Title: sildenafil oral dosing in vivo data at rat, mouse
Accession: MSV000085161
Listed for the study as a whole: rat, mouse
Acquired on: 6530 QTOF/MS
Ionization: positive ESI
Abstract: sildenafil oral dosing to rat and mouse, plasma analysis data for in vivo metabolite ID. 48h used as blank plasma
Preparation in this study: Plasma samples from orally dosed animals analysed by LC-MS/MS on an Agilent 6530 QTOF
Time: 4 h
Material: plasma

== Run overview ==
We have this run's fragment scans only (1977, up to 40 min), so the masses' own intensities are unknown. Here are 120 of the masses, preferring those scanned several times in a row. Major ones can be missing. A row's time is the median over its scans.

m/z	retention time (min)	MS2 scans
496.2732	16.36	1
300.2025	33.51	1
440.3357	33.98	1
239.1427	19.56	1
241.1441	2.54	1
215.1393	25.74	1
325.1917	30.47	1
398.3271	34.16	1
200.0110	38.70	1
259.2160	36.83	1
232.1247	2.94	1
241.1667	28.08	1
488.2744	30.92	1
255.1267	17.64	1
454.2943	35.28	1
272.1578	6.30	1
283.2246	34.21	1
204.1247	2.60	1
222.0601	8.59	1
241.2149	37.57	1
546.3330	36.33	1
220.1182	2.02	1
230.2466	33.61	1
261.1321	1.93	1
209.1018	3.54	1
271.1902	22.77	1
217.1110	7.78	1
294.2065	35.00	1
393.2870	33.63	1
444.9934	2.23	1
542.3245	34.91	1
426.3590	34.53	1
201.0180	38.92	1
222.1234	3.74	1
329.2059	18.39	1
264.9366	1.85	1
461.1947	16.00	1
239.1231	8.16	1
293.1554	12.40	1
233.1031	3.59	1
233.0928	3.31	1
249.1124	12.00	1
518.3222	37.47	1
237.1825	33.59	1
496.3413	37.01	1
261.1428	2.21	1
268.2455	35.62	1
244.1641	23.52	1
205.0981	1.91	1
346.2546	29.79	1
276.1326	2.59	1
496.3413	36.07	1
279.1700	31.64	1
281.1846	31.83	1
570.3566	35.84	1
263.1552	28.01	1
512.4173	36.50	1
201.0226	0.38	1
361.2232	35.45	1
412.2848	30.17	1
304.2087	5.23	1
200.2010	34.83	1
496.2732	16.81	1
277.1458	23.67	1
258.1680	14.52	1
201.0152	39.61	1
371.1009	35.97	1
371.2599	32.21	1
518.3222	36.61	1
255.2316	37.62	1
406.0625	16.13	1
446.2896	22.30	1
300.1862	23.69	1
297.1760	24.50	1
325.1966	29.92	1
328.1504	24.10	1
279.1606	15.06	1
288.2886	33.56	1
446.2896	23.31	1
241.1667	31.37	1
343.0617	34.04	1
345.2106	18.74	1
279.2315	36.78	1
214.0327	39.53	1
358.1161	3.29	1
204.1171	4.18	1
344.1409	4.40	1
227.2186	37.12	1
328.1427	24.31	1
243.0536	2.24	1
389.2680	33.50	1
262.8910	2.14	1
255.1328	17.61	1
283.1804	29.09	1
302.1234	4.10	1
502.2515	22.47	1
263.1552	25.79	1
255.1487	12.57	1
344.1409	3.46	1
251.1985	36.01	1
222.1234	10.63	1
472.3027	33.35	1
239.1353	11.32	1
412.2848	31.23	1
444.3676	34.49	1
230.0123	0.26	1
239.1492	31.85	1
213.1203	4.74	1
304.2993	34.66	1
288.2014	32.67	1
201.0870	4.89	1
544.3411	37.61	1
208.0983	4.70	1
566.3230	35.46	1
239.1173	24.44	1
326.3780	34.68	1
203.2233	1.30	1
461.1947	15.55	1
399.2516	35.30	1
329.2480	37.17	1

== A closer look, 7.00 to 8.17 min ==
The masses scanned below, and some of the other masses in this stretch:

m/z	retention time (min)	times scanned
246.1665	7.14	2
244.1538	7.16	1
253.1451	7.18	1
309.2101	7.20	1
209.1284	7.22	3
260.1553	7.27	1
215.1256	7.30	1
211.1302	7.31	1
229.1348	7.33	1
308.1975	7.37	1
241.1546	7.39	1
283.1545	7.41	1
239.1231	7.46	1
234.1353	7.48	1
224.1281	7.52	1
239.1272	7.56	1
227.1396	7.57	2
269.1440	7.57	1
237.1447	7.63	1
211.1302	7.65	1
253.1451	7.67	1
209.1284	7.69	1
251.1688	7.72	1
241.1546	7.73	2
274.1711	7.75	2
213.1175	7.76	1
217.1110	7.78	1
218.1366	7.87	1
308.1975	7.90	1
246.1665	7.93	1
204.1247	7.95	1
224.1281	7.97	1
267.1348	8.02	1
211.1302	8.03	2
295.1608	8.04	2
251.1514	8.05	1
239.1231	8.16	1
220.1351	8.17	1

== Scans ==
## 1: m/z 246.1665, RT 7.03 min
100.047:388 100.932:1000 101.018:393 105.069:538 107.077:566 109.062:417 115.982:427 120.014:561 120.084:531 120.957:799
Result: No confident formula. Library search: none.

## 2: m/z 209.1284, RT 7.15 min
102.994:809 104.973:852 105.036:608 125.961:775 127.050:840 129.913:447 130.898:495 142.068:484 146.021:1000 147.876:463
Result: Ion formula probably C11H17N2O2+. A better scan would help confirm this. Much of the strong signal is not assigned to this ion.

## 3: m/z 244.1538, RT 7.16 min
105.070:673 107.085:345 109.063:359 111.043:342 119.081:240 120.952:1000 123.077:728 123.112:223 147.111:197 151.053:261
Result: C12H22NO4+; most likely C12H18O4 as [M+NH4]+. No structure assigned. Much of the strong signal is not assigned to this ion.

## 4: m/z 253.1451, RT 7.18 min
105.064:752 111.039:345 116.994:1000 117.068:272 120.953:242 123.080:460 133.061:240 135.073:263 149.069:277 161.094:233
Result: Ion formula probably C14H21O4+. This spectrum alone may not be enough to confirm it. Much of the strong signal is not assigned to this ion.

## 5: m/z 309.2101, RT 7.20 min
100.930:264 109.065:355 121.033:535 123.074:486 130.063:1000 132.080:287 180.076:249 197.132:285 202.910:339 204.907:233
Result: Fragments with one fitting formula: 132.080 C9H10N+. No confident formula. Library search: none.

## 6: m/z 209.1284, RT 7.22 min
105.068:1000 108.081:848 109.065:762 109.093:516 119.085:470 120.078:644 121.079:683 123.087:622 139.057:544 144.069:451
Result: Ion formula probably C11H17N2O2+. Much of the strong signal is not assigned to this ion.

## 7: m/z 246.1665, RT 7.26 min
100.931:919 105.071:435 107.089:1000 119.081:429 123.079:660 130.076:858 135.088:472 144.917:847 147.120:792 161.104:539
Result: No confident formula. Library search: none.

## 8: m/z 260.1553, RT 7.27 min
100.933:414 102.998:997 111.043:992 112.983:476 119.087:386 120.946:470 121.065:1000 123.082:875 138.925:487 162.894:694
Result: No confident formula. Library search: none.

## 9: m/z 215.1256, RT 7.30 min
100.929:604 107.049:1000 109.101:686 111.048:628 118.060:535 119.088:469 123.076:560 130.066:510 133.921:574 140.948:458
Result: Fragments with one fitting formula: 109.101 C8H13+. No confident formula. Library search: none.

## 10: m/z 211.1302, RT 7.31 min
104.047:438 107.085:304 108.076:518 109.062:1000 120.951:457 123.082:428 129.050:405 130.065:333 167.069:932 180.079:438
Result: No confident formula. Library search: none.

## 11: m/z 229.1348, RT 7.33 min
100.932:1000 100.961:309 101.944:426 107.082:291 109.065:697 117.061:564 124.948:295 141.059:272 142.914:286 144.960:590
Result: No confident formula. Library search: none.

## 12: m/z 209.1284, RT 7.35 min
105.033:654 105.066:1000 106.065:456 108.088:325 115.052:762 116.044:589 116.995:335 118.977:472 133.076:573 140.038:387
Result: Ion formula probably C11H17N2O2+. Much of the strong signal is not assigned to this ion.

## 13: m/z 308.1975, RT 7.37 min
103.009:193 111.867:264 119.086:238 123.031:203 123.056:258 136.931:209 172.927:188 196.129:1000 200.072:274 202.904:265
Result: Fragments with one fitting formula: 119.086 C9H11+. No confident formula. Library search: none.

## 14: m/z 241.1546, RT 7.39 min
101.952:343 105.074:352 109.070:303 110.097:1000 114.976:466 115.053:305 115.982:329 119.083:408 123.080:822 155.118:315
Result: Ion formula probably C12H21N2O3+. Much of the strong signal is not assigned to this ion.

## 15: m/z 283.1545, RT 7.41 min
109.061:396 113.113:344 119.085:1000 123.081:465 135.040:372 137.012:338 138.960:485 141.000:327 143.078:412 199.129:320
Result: C15H23O5+; most likely C15H22O5 as [M+H]+. No structure assigned. Much of the strong signal is not assigned to this ion.

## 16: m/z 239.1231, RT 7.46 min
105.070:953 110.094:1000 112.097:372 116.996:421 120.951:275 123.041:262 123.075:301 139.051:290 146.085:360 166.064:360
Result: Fragments with one fitting formula: 105.070 C8H9+. No confident formula. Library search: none.

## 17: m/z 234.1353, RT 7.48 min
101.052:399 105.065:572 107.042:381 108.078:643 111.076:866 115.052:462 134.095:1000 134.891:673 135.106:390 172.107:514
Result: No confident formula. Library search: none.

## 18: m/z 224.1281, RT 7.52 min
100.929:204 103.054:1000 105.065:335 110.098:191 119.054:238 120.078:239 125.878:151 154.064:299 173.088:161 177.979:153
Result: Ion formula probably C12H18NO3+. Much of the strong signal is not assigned to this ion.

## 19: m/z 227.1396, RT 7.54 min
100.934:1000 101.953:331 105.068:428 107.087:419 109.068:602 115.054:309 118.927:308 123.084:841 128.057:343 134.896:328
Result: Fragments with one fitting formula: 107.087 C8H11+. No confident formula. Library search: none.

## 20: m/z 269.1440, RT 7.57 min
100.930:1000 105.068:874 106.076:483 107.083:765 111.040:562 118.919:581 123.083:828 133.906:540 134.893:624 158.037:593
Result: No confident formula. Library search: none.

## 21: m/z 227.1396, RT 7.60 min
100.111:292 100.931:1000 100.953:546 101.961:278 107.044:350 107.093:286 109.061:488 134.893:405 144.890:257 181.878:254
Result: Fragments with one fitting formula: 100.111 C6H14N+. No confident formula. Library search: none.

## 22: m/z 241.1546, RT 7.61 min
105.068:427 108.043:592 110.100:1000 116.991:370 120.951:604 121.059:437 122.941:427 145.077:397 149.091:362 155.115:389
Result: Ion formula probably C12H21N2O3+. A better scan would help confirm this. Much of the strong signal is not assigned to this ion.

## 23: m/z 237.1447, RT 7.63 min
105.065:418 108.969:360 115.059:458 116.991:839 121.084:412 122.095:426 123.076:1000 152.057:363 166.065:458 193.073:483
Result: Fragments with one fitting formula: 105.065 C3H9N2O2+. No confident formula. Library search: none.

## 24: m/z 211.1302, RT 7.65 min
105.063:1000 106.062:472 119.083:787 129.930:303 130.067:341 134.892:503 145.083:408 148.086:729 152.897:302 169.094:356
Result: No confident formula. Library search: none.

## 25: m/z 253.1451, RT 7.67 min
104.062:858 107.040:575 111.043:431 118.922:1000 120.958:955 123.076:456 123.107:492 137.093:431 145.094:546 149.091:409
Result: Ion formula probably C14H21O4+. This spectrum alone may not be enough to confirm it. Much of the strong signal is not assigned to this ion.

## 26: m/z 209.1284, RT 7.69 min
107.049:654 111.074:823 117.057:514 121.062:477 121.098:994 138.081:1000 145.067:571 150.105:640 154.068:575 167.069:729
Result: Ion formula probably C11H17N2O2+. Much of the strong signal is not assigned to this ion.

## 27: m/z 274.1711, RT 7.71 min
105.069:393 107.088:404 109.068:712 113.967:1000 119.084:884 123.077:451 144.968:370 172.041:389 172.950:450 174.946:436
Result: No confident formula. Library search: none.

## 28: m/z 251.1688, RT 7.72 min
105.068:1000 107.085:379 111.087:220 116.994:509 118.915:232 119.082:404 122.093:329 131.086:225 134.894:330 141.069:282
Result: No confident formula. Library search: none.

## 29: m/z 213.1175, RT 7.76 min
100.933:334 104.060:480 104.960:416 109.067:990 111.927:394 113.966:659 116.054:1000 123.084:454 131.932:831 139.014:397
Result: No confident formula. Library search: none.

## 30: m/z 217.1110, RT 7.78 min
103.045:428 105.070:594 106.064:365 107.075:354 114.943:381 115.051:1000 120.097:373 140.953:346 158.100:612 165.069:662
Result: No confident formula. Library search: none.

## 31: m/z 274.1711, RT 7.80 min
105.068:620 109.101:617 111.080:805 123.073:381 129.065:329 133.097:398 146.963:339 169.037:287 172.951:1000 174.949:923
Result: No confident formula. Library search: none.

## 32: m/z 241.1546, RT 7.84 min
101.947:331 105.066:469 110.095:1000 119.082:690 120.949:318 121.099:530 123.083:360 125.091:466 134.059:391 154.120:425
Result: Ion formula probably C12H21N2O3+. Much of the strong signal is not assigned to this ion.

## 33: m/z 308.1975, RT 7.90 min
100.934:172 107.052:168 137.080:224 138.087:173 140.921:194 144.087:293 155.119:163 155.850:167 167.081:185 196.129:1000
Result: Ion formula probably C16H26N3O3+. A better scan would help confirm this. Much of the strong signal is not assigned to this ion.

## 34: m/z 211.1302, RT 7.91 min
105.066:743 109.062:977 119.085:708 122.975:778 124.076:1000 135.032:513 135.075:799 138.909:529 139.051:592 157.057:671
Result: No confident formula. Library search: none.

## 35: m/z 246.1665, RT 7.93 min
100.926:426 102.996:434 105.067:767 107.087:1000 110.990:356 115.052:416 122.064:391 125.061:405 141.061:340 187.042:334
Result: No confident formula. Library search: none.

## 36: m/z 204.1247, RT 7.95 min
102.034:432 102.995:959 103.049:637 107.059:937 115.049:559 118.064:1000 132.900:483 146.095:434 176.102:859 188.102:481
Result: No confident formula. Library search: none.

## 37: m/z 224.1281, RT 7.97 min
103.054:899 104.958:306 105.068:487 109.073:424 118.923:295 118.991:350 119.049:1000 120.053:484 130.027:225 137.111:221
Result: The ion is C12H18NO3+. Much of the strong signal is not assigned to this ion.

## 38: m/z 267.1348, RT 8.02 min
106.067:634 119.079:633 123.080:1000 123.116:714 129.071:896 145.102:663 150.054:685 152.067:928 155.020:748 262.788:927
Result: Fragments with one fitting formula: 145.102 C11H13+, 129.071 C10H9+. No confident formula. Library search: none.

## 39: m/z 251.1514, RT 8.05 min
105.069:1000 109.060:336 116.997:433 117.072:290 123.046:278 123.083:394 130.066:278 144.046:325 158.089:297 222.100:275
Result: Fragments with one fitting formula: 130.066 C9H8N+, 105.069 C8H9+. No confident formula. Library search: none.

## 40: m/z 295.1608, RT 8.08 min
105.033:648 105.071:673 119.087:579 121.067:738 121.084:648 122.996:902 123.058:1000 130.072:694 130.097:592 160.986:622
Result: Fragments with one fitting formula: 130.097 C5H12N3O+, 105.071 C8H9+. No confident formula. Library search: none.

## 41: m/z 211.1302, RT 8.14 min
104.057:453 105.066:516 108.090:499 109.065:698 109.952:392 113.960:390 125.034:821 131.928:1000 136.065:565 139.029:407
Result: No confident formula. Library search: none.

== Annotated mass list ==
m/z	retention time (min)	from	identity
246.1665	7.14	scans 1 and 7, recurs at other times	no label (perhaps background, or a peak's tail)
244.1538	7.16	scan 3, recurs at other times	probably C12H18O4 [M+NH4]+ (the spectrum may be mixed) (perhaps background, or a peak's tail)
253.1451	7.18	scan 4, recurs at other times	tentatively C14H21O4+ (the spectrum may be mixed) (perhaps background, or a peak's tail)
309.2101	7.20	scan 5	no label
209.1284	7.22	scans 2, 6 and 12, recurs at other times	tentatively C11H17N2O2+ (the spectrum may be mixed) (perhaps background, or a peak's tail)
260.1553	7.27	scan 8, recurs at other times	no label (perhaps background, or a peak's tail)
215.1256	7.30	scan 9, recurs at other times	no label (perhaps background, or a peak's tail)
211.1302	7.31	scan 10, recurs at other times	no label (perhaps background, or a peak's tail)
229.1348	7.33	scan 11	no label
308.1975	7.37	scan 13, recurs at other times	no label (perhaps background, or a peak's tail)
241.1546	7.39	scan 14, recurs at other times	tentatively C12H21N2O3+ (the spectrum may be mixed) (perhaps background, or a peak's tail)
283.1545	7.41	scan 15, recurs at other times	probably C15H22O5 [M+H]+ (the spectrum may be mixed) (perhaps background, or a peak's tail)
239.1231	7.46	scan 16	no label
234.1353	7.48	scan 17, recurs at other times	no label (perhaps background, or a peak's tail)
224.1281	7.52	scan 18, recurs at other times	tentatively C12H18NO3+ (the spectrum may be mixed) (perhaps background, or a peak's tail)
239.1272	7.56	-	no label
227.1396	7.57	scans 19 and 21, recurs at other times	no label (perhaps background, or a peak's tail)
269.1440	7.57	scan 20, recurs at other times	no label (perhaps background, or a peak's tail)
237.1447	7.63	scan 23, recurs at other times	no label (perhaps background, or a peak's tail)
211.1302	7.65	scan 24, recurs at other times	no label (perhaps background, or a peak's tail)
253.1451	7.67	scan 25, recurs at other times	tentatively C14H21O4+ (the spectrum may be mixed) (perhaps background, or a peak's tail)
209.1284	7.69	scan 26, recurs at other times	tentatively C11H17N2O2+ (the spectrum may be mixed) (perhaps background, or a peak's tail)
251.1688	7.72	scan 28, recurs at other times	no label (perhaps background, or a peak's tail)
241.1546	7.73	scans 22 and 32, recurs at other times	tentatively C12H21N2O3+ (the spectrum may be mixed) (perhaps background, or a peak's tail)
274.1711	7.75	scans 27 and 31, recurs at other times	no label (perhaps background, or a peak's tail)
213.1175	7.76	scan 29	no label
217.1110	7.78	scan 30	no label
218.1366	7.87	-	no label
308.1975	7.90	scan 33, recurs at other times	tentatively C16H26N3O3+ (the spectrum may be mixed) (perhaps background, or a peak's tail)
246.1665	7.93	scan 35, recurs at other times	no label (perhaps background, or a peak's tail)
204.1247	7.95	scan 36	no label
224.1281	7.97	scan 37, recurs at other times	probably C12H18NO3+ (the spectrum may be mixed) (perhaps background, or a peak's tail)
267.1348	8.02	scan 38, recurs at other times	no label (perhaps background, or a peak's tail)
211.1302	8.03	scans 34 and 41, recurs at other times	no label (perhaps background, or a peak's tail)
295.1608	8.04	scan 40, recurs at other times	no label (perhaps background, or a peak's tail)
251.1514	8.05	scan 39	no label
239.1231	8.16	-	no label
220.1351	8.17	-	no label